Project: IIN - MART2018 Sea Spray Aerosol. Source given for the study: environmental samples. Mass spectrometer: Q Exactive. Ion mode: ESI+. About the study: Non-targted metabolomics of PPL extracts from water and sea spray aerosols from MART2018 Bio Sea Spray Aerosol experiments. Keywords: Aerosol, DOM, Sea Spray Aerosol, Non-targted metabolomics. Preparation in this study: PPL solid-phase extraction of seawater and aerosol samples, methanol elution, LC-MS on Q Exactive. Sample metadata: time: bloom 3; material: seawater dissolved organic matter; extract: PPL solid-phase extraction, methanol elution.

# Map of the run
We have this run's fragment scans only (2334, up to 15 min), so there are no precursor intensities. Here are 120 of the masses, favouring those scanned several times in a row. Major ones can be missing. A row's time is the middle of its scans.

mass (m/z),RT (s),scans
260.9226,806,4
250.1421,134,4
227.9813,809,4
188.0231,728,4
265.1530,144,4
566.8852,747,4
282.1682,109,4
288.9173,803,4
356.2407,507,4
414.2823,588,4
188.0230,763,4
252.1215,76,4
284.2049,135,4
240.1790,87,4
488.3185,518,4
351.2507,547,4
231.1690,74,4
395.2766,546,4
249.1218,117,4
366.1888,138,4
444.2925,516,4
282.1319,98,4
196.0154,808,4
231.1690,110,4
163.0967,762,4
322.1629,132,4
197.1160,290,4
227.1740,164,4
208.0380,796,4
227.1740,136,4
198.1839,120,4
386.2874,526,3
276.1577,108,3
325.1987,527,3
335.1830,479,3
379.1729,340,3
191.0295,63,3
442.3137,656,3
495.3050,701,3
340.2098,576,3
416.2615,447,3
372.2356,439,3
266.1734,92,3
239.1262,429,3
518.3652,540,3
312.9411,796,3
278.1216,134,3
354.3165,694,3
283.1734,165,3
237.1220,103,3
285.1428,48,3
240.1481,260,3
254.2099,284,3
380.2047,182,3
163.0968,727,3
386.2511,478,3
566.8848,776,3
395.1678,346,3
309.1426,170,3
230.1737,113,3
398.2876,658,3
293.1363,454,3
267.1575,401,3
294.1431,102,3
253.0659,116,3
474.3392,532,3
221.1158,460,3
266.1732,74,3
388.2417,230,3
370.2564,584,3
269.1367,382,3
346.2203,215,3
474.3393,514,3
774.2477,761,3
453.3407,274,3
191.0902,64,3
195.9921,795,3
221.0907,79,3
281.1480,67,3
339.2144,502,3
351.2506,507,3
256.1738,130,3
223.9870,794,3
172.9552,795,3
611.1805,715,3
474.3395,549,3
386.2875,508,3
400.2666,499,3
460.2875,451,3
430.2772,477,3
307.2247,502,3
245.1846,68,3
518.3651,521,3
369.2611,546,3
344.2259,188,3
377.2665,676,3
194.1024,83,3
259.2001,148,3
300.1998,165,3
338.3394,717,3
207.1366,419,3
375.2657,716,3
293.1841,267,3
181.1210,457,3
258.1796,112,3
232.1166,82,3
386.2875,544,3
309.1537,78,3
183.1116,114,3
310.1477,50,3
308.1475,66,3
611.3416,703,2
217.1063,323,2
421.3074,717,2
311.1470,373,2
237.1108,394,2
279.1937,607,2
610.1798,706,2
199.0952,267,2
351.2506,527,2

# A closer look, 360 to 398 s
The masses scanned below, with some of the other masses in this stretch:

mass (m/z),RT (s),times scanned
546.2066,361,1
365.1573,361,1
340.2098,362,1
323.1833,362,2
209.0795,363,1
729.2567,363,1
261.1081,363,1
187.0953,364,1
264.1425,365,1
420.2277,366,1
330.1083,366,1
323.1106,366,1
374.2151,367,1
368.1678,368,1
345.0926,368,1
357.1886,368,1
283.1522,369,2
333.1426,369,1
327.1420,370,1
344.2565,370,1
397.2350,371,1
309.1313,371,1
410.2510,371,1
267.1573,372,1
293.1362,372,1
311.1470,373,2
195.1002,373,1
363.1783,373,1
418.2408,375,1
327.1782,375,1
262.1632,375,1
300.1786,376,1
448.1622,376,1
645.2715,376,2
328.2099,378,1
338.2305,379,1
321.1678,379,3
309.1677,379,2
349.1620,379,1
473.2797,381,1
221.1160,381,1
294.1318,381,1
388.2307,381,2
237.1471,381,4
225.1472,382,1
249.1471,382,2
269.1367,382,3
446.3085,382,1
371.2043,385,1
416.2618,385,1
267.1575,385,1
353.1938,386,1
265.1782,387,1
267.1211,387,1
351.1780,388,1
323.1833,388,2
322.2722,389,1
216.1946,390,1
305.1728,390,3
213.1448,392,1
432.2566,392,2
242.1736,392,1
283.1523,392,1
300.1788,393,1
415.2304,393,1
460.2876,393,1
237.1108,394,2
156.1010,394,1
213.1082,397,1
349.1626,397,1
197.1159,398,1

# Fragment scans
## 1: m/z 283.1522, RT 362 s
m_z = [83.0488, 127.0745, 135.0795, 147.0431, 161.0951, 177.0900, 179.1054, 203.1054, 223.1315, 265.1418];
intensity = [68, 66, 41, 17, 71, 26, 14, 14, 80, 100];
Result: Ion formula C15H23O5+; adduct and structure open.
Fragment ions:
- 265.1418 C15H21O4+
- 223.1315 C13H19O3+
- 203.1054 C13H15O2+
- 179.1054 C11H15O2+
- 177.0900 C11H13O2+
- 161.0951 C11H13O+
- 147.0431 C9H7O2+
- 135.0795 C9H11O+
- 127.0745 C7H11O2+
- 83.0488 C5H7O+

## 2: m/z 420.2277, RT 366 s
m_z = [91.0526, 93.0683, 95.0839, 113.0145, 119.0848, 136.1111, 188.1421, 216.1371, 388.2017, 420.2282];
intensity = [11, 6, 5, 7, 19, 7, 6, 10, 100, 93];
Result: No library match. Formula: undetermined. Precursor loses CH4O to 388.2017. Fragments with one fitting formula: 136.1111 C9H14N+, 119.0848 C9H11+.

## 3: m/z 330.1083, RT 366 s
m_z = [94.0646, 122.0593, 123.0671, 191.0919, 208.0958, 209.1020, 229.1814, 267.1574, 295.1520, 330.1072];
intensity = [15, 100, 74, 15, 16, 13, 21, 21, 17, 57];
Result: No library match. Formula: undetermined. Fragments with one fitting formula: 122.0593 C7H8NO+, 94.0646 C6H8N+.

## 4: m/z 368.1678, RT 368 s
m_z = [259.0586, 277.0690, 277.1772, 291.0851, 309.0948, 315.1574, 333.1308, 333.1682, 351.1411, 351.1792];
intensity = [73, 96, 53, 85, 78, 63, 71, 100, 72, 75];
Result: Ion formula C18H26NO7+; adduct and structure open. This ion alone may not settle the call.
Fragment ions:
- 351.1411 C18H23O7+
- 333.1308 C18H21O6+
- 309.0948 C15H17O7+
- 291.0851 C15H15O6+
- 277.1772 C17H25O3+

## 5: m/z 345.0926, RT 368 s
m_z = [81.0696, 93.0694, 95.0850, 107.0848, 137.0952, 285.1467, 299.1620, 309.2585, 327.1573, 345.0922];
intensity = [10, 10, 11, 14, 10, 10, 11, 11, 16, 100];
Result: Tentative composition C16H18NaO7+.
Fragment ions:
- 345.0922 C16H18NaO7+ precursor
- 137.0952 C9H13O+
- 107.0848 C8H11+
- 95.0850 C7H11+
- 93.0694 C7H9+
- 81.0696 C6H9+

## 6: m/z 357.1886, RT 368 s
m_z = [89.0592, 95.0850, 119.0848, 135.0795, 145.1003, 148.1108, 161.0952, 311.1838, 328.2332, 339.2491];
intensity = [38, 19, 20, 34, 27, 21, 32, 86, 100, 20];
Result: Likely formula C18H28O7 ([M+H]+, ion C18H29O7+).
Fragment ions:
- 311.1838 C17H27O5+
- 161.0952 C11H13O+
- 145.1003 C11H13+
- 135.0795 C9H11O+
- 119.0848 C9H11+
- 95.0850 C7H11+
- 89.0592 C4H9O2+

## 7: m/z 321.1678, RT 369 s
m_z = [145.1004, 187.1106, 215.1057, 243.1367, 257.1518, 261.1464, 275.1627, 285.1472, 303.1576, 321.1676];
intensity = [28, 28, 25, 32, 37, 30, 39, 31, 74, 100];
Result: Likely formula C18H24O5 ([M+H]+, ion C18H25O5+).
Fragment ions:
- 321.1676 C18H25O5+ precursor
- 303.1576 C18H23O4+
- 285.1472 C18H21O3+
- 275.1627 C17H23O3+
- 261.1464 C16H21O3+
- 257.1518 C17H21O2+
- 243.1367 C16H19O2+
- 215.1057 C14H15O2+
- 187.1106 C13H15O+
- 145.1004 C11H13+

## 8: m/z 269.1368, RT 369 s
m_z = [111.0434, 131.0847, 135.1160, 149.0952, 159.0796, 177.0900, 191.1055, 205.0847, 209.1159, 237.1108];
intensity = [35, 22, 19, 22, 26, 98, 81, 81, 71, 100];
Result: Ion formula C14H21O5+; adduct and structure open.
Fragment ions:
- 237.1108 C13H17O4+
- 209.1159 C12H17O3+
- 205.0847 C12H13O3+
- 191.1055 C12H15O2+
- 177.0900 C11H13O2+
- 159.0796 C11H11O+
- 149.0952 C10H13O+
- 135.1160 C10H15+
- 131.0847 C10H11+
- 111.0434 C6H7O2+

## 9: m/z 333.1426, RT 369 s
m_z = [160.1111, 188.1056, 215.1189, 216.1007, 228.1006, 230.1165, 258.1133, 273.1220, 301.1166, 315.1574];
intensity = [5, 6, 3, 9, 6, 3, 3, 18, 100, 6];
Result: Likely formula C17H20N2O5 ([M+H]+, ion C17H21N2O5+).
Fragment ions:
- 301.1166 C16H17N2O4+
- 273.1220 C15H17N2O3+
- 228.1006 C14H14NO2+
- 216.1007 C13H14NO2+
- 188.1056 C12H14NO+
- 160.1111 C11H14N+

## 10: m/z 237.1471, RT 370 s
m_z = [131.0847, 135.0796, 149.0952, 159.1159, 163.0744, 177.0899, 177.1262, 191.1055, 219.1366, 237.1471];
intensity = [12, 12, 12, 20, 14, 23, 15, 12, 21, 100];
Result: Likely formula C14H20O3 ([M+H]+, ion C14H21O3+).
Fragment ions:
- 237.1471 C14H21O3+ precursor
- 219.1366 C14H19O2+
- 191.1055 C12H15O2+
- 177.1262 C12H17O+
- 177.0899 C11H13O2+
- 163.0744 C10H11O2+
- 159.1159 C12H15+
- 149.0952 C10H13O+
- 135.0796 C9H11O+
- 131.0847 C10H11+

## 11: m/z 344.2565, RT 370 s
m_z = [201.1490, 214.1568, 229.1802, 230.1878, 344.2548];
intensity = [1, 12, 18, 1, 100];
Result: Tentative composition C22H34NO2+.
Fragment ions:
- 344.2548 C22H34NO2+ precursor
- 229.1802 C16H23N+•
- 214.1568 C15H20N+

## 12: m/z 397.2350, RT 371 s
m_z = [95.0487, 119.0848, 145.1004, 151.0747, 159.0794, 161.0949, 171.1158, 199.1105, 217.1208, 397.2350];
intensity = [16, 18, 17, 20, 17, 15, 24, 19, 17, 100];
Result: Likely formula C25H32O4 ([M+H]+, ion C25H33O4+). Class: Prenol lipids.
Fragment ions:
- 397.2350 C25H33O4+ precursor
- 217.1208 C14H17O2+
- 199.1105 C14H15O+
- 171.1158 C13H15+
- 161.0949 C11H13O+
- 159.0794 C11H11O+
- 151.0747 C9H11O2+
- 145.1004 C11H13+
- 119.0848 C9H11+
- 95.0487 C6H7O+

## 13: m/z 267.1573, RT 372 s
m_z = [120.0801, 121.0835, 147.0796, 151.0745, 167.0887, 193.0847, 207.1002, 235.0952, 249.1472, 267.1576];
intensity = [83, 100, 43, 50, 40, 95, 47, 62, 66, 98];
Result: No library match. Formula: undetermined. Precursor loses H2O to 249.1472. Fragments with one fitting formula: 151.0745 C9H11O2+, 120.0801 C8H10N+.

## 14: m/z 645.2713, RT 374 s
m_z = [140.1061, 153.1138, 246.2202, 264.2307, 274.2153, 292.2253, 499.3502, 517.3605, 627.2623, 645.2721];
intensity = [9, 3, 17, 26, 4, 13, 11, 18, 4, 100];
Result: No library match. Formula: undetermined. Precursor loses H2O to 627.2623. Fragments with one fitting formula: 140.1061 C8H14NO+.

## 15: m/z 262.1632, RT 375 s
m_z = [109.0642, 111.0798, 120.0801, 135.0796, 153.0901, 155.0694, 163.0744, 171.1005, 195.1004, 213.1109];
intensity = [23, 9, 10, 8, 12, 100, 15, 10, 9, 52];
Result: Likely formula C12H20O5 ([M+NH4]+, ion C12H24NO5+).
Fragment ions:
- 213.1109 C11H17O4+
- 195.1004 C11H15O3+
- 171.1005 C9H15O3+
- 163.0744 C10H11O2+
- 153.0901 C9H13O2+
- 135.0796 C9H11O+
- 111.0798 C7H11O+
- 109.0642 C7H9O+

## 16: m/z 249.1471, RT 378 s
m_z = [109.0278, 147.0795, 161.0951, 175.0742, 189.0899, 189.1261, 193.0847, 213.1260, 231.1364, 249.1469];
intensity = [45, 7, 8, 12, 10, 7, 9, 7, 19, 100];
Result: Likely formula C15H20O3 ([M+H]+, ion C15H21O3+).
Fragment ions:
- 249.1469 C15H21O3+ precursor
- 231.1364 C15H19O2+
- 213.1260 C15H17O+
- 193.0847 C11H13O3+
- 189.1261 C13H17O+
- 189.0899 C12H13O2+
- 175.0742 C11H11O2+
- 161.0951 C11H13O+
- 147.0795 C10H11O+
- 109.0278 C6H5O2+

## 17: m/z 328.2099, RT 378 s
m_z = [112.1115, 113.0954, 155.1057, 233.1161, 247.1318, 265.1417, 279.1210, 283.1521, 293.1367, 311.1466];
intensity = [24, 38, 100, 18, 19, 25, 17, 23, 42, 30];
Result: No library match. Formula: undetermined. Precursor loses C2H7N to 283.1521. Fragments with one fitting formula: 155.1057 C9H15O2+, 113.0954 C7H13O+, 112.1115 C7H14N+.

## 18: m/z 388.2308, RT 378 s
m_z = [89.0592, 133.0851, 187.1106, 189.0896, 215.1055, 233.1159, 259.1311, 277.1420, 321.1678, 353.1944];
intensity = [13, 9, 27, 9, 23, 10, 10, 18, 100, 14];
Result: Likely formula C19H30O7 ([M+NH4]+, ion C19H34NO7+).
Fragment ions:
- 353.1944 C19H29O6+
- 321.1678 C18H25O5+
- 277.1420 C16H21O4+
- 259.1311 C16H19O3+
- 189.0896 C12H13O2+
- 187.1106 C13H15O+
- 133.0851 C6H13O3+
- 89.0592 C4H9O2+

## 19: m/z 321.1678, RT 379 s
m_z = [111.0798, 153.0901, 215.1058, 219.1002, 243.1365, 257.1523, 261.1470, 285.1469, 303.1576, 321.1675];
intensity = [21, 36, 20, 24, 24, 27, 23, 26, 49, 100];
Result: Ion formula C18H25O5+; adduct and structure open.
Fragment ions:
- 321.1675 C18H25O5+ precursor
- 303.1576 C18H23O4+
- 285.1469 C18H21O3+
- 261.1470 C16H21O3+
- 257.1523 C17H21O2+
- 243.1365 C16H19O2+
- 219.1002 C13H15O3+
- 215.1058 C14H15O2+
- 153.0901 C9H13O2+
- 111.0798 C7H11O+

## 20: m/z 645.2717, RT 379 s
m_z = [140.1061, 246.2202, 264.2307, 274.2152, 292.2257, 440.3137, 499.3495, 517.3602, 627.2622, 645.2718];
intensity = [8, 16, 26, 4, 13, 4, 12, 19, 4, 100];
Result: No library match. Formula: undetermined. Precursor loses H2O to 627.2622. Fragments with one fitting formula: 140.1061 C8H14NO+.

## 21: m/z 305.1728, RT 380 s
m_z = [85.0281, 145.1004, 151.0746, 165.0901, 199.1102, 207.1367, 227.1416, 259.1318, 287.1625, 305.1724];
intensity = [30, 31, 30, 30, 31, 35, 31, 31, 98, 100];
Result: Ion formula C18H25O4+; adduct and structure open.
Ranked candidates for C18H24O4 [M+H]+:
- CC(C=CC1(O)C(C)=C(C2CC2)C(=O)CC1(C)C)=CC(=O)O 7%
- C=CCC1=C(C)C(O)(C=CC(C)=CC(=O)O)C(C)(C)CC1=O 6%
- none of these 87%
Fragment ions:
- 305.1724 C18H25O4+ precursor
- 287.1625 C18H23O3+
- 259.1318 C16H19O3+
- 227.1416 C16H19O+
- 207.1367 C13H19O2+
- 199.1102 C14H15O+
- 165.0901 C10H13O2+
- 151.0746 C9H11O2+
- 145.1004 C11H13+
- 85.0281 C4H5O2+

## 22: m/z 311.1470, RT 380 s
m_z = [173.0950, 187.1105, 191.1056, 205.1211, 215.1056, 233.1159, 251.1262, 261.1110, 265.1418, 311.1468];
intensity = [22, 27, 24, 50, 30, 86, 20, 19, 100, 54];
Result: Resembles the [M+H]+ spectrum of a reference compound (COC(=O)C1=CC(O)C23OOC1CC2(C)CCC3C(C)C, m/z 297.1697); the precursor differs by +O -H2. So [M+H]+ of C16H22O6. The formula is firmer than the structure.
Fragment ions:
- 311.1468 C16H23O6+ precursor
- 265.1418 C15H21O4+
- 261.1110 C15H17O4+
- 233.1159 C14H17O3+
- 215.1056 C14H15O2+
- 205.1211 C13H17O2+
- 191.1056 C12H15O2+
- 187.1105 C13H15O+
- 173.0950 C12H13O+

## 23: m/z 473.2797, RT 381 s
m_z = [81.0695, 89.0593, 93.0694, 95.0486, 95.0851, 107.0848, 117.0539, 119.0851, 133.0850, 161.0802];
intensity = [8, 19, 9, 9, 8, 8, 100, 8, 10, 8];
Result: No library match. Formula: undetermined. Fragments with one fitting formula: 161.0802 C7H13O4+, 133.0850 C6H13O3+, 119.0851 C9H11+, 117.0539 C5H9O3+, 107.0848 C8H11+, 95.0851 C7H11+, 95.0486 C6H7O+, 93.0694 C7H9+, 89.0593 C4H9O2+, 81.0695 C6H9+.

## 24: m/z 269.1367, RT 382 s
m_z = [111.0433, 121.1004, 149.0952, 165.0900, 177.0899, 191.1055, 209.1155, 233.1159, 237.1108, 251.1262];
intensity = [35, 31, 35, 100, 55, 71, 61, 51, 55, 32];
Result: Ion formula C14H21O5+; adduct and structure open.
Fragment ions:
- 251.1262 C14H19O4+
- 237.1108 C13H17O4+
- 233.1159 C14H17O3+
- 209.1155 C12H17O3+
- 191.1055 C12H15O2+
- 177.0899 C11H13O2+
- 165.0900 C10H13O2+
- 149.0952 C10H13O+
- 121.1004 C9H13+
- 111.0433 C6H7O2+

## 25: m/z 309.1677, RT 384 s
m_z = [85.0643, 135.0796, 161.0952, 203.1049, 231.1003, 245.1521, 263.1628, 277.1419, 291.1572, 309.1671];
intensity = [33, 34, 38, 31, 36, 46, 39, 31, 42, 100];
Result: Ion formula C17H25O5+; adduct and structure open.
Fragment ions:
- 309.1671 C17H25O5+ precursor
- 291.1572 C17H23O4+
- 277.1419 C16H21O4+
- 263.1628 C16H23O3+
- 245.1521 C16H21O2+
- 231.1003 C14H15O3+
- 203.1049 C13H15O2+
- 161.0952 C11H13O+
- 135.0796 C9H11O+
- 85.0643 C5H9O+

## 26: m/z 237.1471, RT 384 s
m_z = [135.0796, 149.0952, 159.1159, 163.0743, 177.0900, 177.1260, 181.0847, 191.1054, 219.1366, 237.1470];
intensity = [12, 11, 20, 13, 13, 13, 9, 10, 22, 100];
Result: Likely formula C14H20O3 ([M+H]+, ion C14H21O3+).
Fragment ions:
- 237.1470 C14H21O3+ precursor
- 219.1366 C14H19O2+
- 191.1054 C12H15O2+
- 181.0847 C10H13O3+
- 177.1260 C12H17O+
- 177.0900 C11H13O2+
- 163.0743 C10H11O2+
- 159.1159 C12H15+
- 149.0952 C10H13O+
- 135.0796 C9H11O+

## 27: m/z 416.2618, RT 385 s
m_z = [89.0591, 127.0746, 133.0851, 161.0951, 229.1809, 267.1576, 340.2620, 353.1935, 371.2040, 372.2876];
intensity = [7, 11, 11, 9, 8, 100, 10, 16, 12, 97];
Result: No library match. Formula: undetermined. Precursor loses C2H7N to 371.2040. Fragments with one fitting formula: 133.0851 C6H13O3+, 127.0746 C7H11O2+, 89.0591 C4H9O2+.

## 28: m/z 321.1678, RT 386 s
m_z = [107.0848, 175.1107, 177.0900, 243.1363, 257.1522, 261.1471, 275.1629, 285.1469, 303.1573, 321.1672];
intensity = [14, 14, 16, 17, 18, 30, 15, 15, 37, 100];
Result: Ion formula C18H25O5+; adduct and structure open.
Fragment ions:
- 321.1672 C18H25O5+ precursor
- 303.1573 C18H23O4+
- 285.1469 C18H21O3+
- 275.1629 C17H23O3+
- 261.1471 C16H21O3+
- 257.1522 C17H21O2+
- 243.1363 C16H19O2+
- 177.0900 C11H13O2+
- 175.1107 C12H15O+
- 107.0848 C8H11+

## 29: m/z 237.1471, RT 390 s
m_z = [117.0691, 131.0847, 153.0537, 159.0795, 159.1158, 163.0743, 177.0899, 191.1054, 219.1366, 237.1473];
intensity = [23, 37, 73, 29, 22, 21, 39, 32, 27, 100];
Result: Ion formula C14H21O3+; adduct and structure open.
Fragment ions:
- 237.1473 C14H21O3+ precursor
- 219.1366 C14H19O2+
- 191.1054 C12H15O2+
- 177.0899 C11H13O2+
- 163.0743 C10H11O2+
- 159.1158 C12H15+
- 159.0795 C11H11O+
- 153.0537 C8H9O3+
- 131.0847 C10H11+
- 117.0691 C9H9+

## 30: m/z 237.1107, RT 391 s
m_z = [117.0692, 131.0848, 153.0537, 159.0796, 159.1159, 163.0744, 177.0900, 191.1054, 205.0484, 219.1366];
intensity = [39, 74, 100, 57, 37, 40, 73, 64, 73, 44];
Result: Ion formula C13H17O4+; adduct and structure open.
Fragment ions:
- 191.1054 C12H15O2+
- 177.0900 C11H13O2+
- 163.0744 C10H11O2+
- 159.1159 C12H15+
- 159.0796 C11H11O+
- 153.0537 C8H9O3+
- 131.0848 C10H11+
- 117.0692 C9H9+

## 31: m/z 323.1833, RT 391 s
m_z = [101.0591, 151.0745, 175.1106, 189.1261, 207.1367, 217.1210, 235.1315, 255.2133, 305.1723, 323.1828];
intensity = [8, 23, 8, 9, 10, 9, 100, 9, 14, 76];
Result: Ion formula C18H27O5+; adduct and structure open.
Fragment ions:
- 323.1828 C18H27O5+ precursor
- 305.1723 C18H25O4+
- 235.1315 C14H19O3+
- 217.1210 C14H17O2+
- 207.1367 C13H19O2+
- 189.1261 C13H17O+
- 175.1106 C12H15O+
- 151.0745 C9H11O2+
- 101.0591 C5H9O2+

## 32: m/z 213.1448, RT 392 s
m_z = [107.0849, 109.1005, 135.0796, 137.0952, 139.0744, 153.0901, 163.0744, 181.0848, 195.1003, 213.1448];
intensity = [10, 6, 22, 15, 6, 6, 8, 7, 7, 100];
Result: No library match. Formula: undetermined. Fragments with one fitting formula: 153.0901 C9H13O2+, 139.0744 C8H11O2+, 137.0952 C9H13O+.

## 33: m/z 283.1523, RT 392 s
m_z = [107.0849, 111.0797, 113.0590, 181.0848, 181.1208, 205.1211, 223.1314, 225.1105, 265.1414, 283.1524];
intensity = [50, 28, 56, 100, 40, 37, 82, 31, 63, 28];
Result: Ion formula C15H23O5+; adduct and structure open.
Fragment ions:
- 283.1524 C15H23O5+ precursor
- 265.1414 C15H21O4+
- 225.1105 C12H17O4+
- 223.1314 C13H19O3+
- 205.1211 C13H17O2+
- 181.1208 C11H17O2+
- 181.0848 C10H13O3+
- 113.0590 C6H9O2+
- 111.0797 C7H11O+
- 107.0849 C8H11+

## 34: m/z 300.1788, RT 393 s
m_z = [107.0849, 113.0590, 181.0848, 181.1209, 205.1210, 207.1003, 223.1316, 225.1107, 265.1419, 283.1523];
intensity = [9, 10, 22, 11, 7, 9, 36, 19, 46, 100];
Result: Likely formula C15H22O5 ([M+NH4]+, ion C15H26NO5+).
Fragment ions:
- 283.1523 C15H23O5+
- 265.1419 C15H21O4+
- 225.1107 C12H17O4+
- 223.1316 C13H19O3+
- 207.1003 C12H15O3+
- 205.1210 C13H17O2+
- 181.1209 C11H17O2+
- 181.0848 C10H13O3+
- 113.0590 C6H9O2+
- 107.0849 C8H11+

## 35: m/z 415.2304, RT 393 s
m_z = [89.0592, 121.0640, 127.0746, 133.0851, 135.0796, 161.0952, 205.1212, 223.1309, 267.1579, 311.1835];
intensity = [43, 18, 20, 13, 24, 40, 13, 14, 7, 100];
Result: Tentative composition C21H35O8+.
Fragment ions:
- 311.1835 C17H27O5+
- 267.1579 C15H23O4+
- 223.1309 C13H19O3+
- 205.1212 C13H17O2+
- 161.0952 C11H13O+
- 135.0796 C9H11O+
- 133.0851 C6H13O3+
- 127.0746 C7H11O2+
- 121.0640 C8H9O+
- 89.0592 C4H9O2+

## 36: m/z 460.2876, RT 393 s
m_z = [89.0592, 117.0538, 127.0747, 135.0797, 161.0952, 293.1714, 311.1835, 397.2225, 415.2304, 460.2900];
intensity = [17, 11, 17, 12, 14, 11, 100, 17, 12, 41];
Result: Likely formula C23H38O8 ([M+NH4]+, ion C23H42NO8+).
Fragment ions:
- 460.2900 C23H42NO8+ precursor
- 415.2304 C21H35O8+
- 311.1835 C17H27O5+
- 161.0952 C11H13O+
- 135.0797 C9H11O+
- 127.0747 C7H11O2+
- 117.0538 C5H9O3+
- 89.0592 C4H9O2+

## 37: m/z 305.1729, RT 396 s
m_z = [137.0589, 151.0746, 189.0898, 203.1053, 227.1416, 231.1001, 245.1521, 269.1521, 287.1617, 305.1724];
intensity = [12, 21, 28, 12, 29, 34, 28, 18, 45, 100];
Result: Ion formula C18H25O4+; adduct and structure open.
Fragment ions:
- 305.1724 C18H25O4+ precursor
- 287.1617 C18H23O3+
- 269.1521 C18H21O2+
- 245.1521 C16H21O2+
- 231.1001 C14H15O3+
- 227.1416 C16H19O+
- 203.1053 C13H15O2+
- 189.0898 C12H13O2+
- 151.0746 C9H11O2+
- 137.0589 C8H9O2+

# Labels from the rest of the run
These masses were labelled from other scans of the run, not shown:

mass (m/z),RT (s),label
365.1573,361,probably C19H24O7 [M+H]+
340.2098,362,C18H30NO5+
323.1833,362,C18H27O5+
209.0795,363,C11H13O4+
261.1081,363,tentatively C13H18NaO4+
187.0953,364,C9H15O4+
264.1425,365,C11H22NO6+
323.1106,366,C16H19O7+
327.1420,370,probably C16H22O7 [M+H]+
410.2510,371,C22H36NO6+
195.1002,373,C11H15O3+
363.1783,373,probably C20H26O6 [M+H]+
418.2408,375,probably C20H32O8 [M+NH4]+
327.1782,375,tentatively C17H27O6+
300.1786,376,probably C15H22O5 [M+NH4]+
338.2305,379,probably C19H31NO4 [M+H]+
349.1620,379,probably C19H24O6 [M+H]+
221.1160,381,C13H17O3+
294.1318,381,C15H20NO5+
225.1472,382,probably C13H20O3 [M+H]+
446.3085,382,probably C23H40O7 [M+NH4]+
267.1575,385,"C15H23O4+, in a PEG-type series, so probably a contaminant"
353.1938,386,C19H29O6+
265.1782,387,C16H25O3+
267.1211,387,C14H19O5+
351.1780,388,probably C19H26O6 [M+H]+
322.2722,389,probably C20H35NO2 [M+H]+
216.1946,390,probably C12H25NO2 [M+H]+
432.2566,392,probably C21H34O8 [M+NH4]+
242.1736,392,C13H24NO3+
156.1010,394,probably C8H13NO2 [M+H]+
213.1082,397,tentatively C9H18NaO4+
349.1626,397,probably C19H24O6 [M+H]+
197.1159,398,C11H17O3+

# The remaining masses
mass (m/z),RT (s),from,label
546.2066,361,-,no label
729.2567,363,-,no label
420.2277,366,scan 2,no label
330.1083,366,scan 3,no label
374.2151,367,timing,probably [M+NH4]+ of the molecule that gives 357.1886 (C18H28O7)
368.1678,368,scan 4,probably C18H26NO7+
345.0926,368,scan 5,tentatively C16H18NaO7+
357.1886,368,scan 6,probably C18H28O7 [M+H]+
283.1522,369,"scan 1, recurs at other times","C15H23O5+ (perhaps background, or a peak's tail)"
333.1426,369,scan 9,probably C17H20N2O5 [M+H]+
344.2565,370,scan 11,tentatively C22H34NO2+
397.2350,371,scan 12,probably C25H32O4 [M+H]+
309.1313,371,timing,probably [M+H-H2O]+ of the molecule that gives 327.1420 (C16H22O7)
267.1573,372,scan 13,no label
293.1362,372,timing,probably [M+H-H2O]+ of the molecule that gives 311.1470 (C16H22O6)
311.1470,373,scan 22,probably C16H22O6 [M+H]+
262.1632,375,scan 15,probably C12H20O5 [M+NH4]+
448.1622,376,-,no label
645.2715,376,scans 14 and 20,no label
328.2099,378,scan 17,no label
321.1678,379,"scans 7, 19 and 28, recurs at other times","probably C18H24O5 [M+H]+ (perhaps background, or a peak's tail)"
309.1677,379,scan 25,C17H25O5+
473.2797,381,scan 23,no label
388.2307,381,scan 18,probably C19H30O7 [M+NH4]+
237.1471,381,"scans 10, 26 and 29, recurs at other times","probably C14H20O3 [M+H]+ (perhaps background, or a peak's tail)"
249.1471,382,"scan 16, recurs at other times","probably C15H20O3 [M+H]+ (perhaps background, or a peak's tail)"
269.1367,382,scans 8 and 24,C14H21O5+
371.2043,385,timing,probably [M+H]+ of the molecule that gives 388.2307 (C19H30O7)
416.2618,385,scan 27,no label
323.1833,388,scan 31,C18H27O5+
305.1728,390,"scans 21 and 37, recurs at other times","C18H25O4+ (perhaps background, or a peak's tail)"
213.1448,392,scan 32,no label
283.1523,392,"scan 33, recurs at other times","C15H23O5+ (perhaps background, or a peak's tail)"
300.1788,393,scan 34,probably C15H22O5 [M+NH4]+
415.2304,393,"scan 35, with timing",probably [M+H]+ of the molecule that gives 432.2566 (C21H34O8)
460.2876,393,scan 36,probably C23H38O8 [M+NH4]+
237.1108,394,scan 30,C13H17O4+

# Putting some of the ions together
- At 368 s, 2 masses probably come from one molecule, C18H28O7: 357.1886 [M+H]+ and 374.2151 [M+NH4]+.
- At 370 s, 2 masses probably come from one molecule, C16H22O7: 327.1420 [M+H]+ and 309.1313 [M+H-H2O]+.
- At 373 s, 2 masses probably come from one molecule, C16H22O6: 311.1470 [M+H]+ and 293.1362 [M+H-H2O]+.
- At 381 s, 2 masses probably come from one molecule, C19H30O7: 388.2307 [M+NH4]+ and 371.2043 [M+H]+.
- At 392 s, 2 masses probably come from one molecule, C21H34O8: 432.2566 [M+NH4]+ and 415.2304 [M+H]+.